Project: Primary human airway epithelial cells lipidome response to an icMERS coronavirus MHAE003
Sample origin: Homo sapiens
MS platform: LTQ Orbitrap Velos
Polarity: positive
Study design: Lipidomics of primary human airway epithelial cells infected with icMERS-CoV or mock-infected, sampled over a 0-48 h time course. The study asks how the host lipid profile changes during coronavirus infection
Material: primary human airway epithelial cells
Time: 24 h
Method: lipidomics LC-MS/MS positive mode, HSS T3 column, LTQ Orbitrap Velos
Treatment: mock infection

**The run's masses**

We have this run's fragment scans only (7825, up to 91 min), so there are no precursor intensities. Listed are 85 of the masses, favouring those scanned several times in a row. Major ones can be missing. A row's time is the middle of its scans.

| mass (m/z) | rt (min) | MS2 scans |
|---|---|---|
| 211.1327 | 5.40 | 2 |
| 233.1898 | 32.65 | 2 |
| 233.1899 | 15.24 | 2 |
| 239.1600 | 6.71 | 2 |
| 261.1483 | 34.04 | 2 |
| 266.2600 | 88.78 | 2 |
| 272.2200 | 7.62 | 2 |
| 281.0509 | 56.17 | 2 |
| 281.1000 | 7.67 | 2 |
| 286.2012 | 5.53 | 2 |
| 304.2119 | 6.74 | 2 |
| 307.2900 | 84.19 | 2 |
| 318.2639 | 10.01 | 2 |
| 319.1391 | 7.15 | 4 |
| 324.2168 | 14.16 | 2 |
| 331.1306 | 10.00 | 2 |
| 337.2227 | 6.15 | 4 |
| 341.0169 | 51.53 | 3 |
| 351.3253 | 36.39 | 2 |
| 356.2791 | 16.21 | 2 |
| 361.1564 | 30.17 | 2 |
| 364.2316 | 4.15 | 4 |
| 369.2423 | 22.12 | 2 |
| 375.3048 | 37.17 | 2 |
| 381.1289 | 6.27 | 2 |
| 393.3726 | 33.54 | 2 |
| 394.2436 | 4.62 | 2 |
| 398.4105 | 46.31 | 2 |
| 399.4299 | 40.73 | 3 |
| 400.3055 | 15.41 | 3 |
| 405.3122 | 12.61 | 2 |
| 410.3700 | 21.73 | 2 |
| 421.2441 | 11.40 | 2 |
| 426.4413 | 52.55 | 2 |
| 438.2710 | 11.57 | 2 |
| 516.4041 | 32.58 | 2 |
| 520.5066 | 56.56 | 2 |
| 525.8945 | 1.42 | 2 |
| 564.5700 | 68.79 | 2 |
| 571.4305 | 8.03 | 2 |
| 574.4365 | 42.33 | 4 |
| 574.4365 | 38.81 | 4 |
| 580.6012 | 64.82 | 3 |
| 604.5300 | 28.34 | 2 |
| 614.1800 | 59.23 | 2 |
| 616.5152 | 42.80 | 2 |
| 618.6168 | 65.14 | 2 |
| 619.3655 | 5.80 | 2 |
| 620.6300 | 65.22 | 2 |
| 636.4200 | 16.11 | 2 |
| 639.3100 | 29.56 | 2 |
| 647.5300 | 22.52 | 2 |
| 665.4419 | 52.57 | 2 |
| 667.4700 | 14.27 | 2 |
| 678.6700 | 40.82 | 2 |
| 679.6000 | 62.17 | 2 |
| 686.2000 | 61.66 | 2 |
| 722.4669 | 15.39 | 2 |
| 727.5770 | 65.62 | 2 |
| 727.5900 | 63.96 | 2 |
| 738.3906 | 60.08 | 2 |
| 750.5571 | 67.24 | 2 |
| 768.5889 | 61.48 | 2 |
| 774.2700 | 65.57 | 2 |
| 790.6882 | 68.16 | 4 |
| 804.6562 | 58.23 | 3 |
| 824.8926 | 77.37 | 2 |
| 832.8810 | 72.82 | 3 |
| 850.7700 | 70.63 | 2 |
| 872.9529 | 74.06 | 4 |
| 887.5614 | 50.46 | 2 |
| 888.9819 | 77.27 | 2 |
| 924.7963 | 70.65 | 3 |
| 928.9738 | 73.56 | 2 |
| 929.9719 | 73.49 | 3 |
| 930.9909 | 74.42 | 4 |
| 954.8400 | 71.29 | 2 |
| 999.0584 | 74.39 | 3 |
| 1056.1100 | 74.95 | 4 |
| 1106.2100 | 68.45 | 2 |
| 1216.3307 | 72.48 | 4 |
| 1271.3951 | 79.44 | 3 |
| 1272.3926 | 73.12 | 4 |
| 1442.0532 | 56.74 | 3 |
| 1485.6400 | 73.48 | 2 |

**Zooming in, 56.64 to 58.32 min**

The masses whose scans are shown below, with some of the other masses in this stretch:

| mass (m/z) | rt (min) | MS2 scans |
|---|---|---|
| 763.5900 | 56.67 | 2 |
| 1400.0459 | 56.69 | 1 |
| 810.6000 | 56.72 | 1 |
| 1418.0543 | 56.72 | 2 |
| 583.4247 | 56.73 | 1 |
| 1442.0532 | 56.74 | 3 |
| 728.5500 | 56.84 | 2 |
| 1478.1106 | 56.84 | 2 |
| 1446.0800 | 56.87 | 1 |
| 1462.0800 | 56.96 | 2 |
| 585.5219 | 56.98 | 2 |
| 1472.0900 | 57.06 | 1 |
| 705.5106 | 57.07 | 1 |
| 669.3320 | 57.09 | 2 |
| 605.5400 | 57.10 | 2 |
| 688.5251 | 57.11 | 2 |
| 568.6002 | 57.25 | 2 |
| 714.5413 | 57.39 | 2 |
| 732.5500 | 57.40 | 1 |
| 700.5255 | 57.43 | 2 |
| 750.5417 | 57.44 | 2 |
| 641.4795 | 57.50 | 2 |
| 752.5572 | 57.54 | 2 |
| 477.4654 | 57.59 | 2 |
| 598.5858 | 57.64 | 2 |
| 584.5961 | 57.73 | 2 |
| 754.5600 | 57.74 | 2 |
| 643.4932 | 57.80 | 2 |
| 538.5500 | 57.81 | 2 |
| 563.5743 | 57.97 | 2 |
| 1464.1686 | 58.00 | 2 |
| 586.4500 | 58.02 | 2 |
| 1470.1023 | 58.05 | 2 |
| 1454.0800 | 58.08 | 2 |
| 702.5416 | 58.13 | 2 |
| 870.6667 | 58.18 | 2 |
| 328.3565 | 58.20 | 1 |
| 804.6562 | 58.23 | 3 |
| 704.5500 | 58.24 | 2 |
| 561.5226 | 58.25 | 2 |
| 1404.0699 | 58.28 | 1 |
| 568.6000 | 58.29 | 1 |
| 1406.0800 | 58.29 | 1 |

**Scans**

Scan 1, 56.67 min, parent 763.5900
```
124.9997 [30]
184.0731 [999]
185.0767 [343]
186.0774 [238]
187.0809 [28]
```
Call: Best ion formula, uncertain: C41H84N2O8P+. Confidence 0.68.
Peak formulas, by exact mass:
  184.0731: C5H15NO4P+

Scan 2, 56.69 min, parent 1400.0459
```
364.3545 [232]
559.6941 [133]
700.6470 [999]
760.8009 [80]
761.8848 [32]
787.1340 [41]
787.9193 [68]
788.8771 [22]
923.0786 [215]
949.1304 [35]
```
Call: Best ion formula, uncertain: C78H149N2O14P2+. Another ion of the same compound would help confirm this. Some main peaks are unassigned, so the spectrum may be mixed.

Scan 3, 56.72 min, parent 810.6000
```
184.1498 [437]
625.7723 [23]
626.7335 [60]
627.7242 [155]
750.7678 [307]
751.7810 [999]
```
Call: Best ion formula, uncertain: C46H85NO8P+. Some main peaks are unassigned, so the spectrum may be mixed.

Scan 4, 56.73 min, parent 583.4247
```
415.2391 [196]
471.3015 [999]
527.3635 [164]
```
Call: Ion C37H60O3P+, likely [M+H]+ of C37H59O3P; structure open. Confidence 0.83.
Chance of each structure for C37H59O3P [M+H]+:
  10% CCCCC(CC)COP1Oc2c(cc(C(C)(C)C)cc2C(C)(C)C)Cc2cc(C(C)(C)C)cc(C(C)(C)C)c2O1
  10% CCCCCCCCOP1Oc2c(cc(C(C)(C)C)cc2C(C)(C)C)Cc2cc(C(C)(C)C)cc(C(C)(C)C)c2O1
  3% CCCCCCCCOc1c(C(C)(C)C)cc(C(C)(C)C)c2c1Cc1cc(C(C)(C)C)cc(C(C)(C)C)c1OPO2
  77% none of these
Peak formulas, by exact mass:
  415.2391: C25H36O3P+ (loss of C12H24)
  471.3015: C29H44O3P+ (loss of C8H16)
  527.3635: C33H52O3P+ (loss of C4H8)

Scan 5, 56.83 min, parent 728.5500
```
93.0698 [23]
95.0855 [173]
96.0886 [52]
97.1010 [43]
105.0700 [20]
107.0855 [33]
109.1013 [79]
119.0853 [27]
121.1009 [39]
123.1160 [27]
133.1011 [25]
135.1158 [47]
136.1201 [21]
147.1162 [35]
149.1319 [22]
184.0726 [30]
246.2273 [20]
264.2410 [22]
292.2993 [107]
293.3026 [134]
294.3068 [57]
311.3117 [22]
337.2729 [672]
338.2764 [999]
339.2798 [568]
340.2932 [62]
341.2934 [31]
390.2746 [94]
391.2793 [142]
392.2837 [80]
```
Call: Low-mass fragments fit 109.1013 C8H13+, 95.0855 C7H11+. No formula scored well. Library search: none.

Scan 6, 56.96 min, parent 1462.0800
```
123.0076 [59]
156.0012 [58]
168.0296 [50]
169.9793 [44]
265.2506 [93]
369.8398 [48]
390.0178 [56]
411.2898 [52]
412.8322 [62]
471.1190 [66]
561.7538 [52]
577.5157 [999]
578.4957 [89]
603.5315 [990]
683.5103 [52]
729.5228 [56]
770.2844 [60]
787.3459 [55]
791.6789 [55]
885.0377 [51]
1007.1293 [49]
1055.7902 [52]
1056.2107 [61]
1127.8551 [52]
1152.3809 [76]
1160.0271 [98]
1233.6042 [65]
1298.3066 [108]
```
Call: Best ion formula, uncertain: C78H156N2NaO16P2+. Another ion of the same compound would help confirm this. Some main peaks are unassigned, so the spectrum may be mixed.

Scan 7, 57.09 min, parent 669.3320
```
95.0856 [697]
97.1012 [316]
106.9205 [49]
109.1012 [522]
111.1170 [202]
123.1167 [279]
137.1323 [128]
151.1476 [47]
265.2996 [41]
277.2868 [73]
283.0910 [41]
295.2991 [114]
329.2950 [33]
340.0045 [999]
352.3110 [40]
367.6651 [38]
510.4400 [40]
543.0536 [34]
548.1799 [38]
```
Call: Low-mass fragments fit 137.1323 C10H17+, 123.1167 C9H15+, 111.1170 C8H15+, 109.1012 C8H13+, 97.1012 C7H13+, 95.0856 C7H11+. No formula scored well. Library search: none.

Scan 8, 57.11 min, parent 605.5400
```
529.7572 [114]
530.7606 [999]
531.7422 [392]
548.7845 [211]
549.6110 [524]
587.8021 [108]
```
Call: Best ion formula, uncertain: C39H71O4+. The selected precursor is its M+2 isotope peak.

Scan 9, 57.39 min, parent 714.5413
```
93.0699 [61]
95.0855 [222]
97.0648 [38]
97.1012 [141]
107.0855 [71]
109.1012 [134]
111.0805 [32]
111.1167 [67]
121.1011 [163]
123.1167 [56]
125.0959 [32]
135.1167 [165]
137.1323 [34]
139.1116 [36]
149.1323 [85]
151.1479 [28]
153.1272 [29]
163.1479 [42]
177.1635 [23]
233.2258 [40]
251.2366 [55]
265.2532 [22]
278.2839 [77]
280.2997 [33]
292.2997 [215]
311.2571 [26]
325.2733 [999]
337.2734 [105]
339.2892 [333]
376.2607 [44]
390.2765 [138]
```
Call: Ion C40H77NO7P+, likely [M+H]+ of C40H76NO7P; structure open. Confidence 0.99.
Peak formulas, by exact mass:
  93.0699: C7H9+
  95.0855: C7H11+
  97.1012: C7H13+
  107.0855: C8H11+
  109.1012: C8H13+
  111.1167: C8H15+
  121.1011: C9H13+
  123.1167: C9H15+
  135.1167: C10H15+
  149.1323: C11H17+
  163.1479: C12H19+
  233.2258: C17H29+
  251.2366: C17H31O+
  278.2839: C19H36N+
  292.2997: C20H38N+
  325.2733: C20H37O3+
  337.2734: C21H37O3+
  339.2892: C21H39O3+

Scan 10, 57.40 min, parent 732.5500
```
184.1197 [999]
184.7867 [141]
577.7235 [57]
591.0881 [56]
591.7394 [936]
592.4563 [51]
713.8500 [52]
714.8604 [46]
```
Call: Best ion formula, uncertain: C40H79NO8P+. Another ion of the same compound would help confirm this. Some main peaks are unassigned, so the spectrum may be mixed.

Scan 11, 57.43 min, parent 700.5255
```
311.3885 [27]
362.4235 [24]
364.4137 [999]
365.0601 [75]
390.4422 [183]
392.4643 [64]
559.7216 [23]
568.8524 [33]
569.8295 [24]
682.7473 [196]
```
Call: Best ion formula, uncertain: C39H75NO7P+. Some main peaks are unassigned, so the spectrum may be mixed.

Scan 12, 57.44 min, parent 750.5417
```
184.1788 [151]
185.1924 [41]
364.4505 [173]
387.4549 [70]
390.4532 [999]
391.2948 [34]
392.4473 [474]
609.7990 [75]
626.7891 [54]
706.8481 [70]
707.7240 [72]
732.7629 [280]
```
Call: Best ion formula, uncertain: C43H77NO7P+. Some main peaks are unassigned, so the spectrum may be mixed.

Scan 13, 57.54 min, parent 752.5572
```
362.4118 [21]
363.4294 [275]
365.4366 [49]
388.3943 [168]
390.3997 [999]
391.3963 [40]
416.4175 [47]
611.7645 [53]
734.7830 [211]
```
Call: Composition C43H79NO7P+; not identified further. A better scan would help confirm this. Some main peaks are unassigned, so the spectrum may be mixed.

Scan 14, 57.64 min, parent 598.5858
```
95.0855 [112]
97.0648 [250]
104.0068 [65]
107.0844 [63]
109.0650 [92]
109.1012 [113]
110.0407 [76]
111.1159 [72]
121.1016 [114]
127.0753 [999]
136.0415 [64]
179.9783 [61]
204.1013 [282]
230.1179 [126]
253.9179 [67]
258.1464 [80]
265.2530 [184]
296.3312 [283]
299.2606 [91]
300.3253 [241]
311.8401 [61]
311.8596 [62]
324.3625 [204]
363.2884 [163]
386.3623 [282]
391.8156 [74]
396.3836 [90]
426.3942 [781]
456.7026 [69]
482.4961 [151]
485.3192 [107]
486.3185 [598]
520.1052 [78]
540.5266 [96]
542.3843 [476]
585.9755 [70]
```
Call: Low-mass fragments fit 121.1016 C9H13+, 111.1159 C8H15+, 109.1012 C8H13+, 95.0855 C7H11+. No formula scored well. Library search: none.

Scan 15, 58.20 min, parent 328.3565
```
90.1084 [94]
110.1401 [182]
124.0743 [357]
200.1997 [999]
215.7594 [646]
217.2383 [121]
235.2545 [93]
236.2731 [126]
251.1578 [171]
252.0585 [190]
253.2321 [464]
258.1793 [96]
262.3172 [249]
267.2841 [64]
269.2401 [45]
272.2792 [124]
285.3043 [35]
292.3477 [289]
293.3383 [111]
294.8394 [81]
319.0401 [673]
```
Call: Best ion formula, uncertain: C21H46NO+. Some main peaks are unassigned, so the spectrum may be mixed.

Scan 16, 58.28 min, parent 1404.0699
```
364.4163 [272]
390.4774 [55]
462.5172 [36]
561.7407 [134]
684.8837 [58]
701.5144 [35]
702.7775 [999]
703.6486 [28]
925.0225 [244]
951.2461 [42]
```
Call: Composition C78H153N2O14P2+; not identified further. Another ion of the same compound would help confirm this. Some main peaks are unassigned, so the spectrum may be mixed.

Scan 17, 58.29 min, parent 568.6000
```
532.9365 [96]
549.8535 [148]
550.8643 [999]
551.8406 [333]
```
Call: Best ion formula, uncertain: C37H78NO2+. A better scan would help confirm this.

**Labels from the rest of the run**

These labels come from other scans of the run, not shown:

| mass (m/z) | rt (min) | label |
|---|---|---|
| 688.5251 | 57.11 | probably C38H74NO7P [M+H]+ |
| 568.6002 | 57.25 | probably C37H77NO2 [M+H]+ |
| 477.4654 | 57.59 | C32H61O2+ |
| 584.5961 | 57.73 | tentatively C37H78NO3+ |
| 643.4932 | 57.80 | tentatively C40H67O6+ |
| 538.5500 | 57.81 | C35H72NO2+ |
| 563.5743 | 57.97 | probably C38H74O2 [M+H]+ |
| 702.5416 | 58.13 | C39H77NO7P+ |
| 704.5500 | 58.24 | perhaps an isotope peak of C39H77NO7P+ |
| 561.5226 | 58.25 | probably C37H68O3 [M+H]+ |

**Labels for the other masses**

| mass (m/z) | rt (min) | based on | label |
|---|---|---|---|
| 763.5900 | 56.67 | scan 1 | tentatively C41H84N2O8P+ |
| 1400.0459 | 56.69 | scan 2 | tentatively C78H149N2O14P2+ (the spectrum may be mixed) |
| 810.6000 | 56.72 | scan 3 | tentatively C46H85NO8P+ (the spectrum may be mixed) |
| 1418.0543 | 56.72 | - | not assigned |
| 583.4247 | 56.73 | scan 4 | probably C37H59O3P [M+H]+ |
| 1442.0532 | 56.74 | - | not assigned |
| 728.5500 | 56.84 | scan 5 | not assigned |
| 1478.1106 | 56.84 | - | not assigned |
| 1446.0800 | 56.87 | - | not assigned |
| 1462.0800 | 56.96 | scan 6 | tentatively C78H156N2NaO16P2+ (the spectrum may be mixed) |
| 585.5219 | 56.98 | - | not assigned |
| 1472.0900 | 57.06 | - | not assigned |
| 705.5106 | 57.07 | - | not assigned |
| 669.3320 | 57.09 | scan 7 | not assigned |
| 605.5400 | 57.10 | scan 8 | perhaps an isotope peak of C39H71O4+ |
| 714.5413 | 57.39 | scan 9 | probably C40H76NO7P [M+H]+ |
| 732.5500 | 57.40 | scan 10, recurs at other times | tentatively C40H79NO8P+ (the spectrum may be mixed) (perhaps background, or a peak's tail) |
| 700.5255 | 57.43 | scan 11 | tentatively C39H75NO7P+ (the spectrum may be mixed) |
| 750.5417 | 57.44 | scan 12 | tentatively C43H77NO7P+ (the spectrum may be mixed) |
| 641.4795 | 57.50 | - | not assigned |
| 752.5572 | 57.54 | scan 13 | probably C43H79NO7P+ (the spectrum may be mixed) |
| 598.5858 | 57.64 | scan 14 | not assigned |
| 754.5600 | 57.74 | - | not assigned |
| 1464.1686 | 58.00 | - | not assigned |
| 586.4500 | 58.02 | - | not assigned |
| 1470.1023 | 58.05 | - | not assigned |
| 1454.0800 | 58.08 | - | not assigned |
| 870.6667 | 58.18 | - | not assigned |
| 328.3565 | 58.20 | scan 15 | tentatively C21H46NO+ (the spectrum may be mixed) |
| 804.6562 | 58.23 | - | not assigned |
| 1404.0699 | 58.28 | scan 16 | probably C78H153N2O14P2+ (the spectrum may be mixed) |
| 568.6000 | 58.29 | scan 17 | tentatively C37H78NO2+ |
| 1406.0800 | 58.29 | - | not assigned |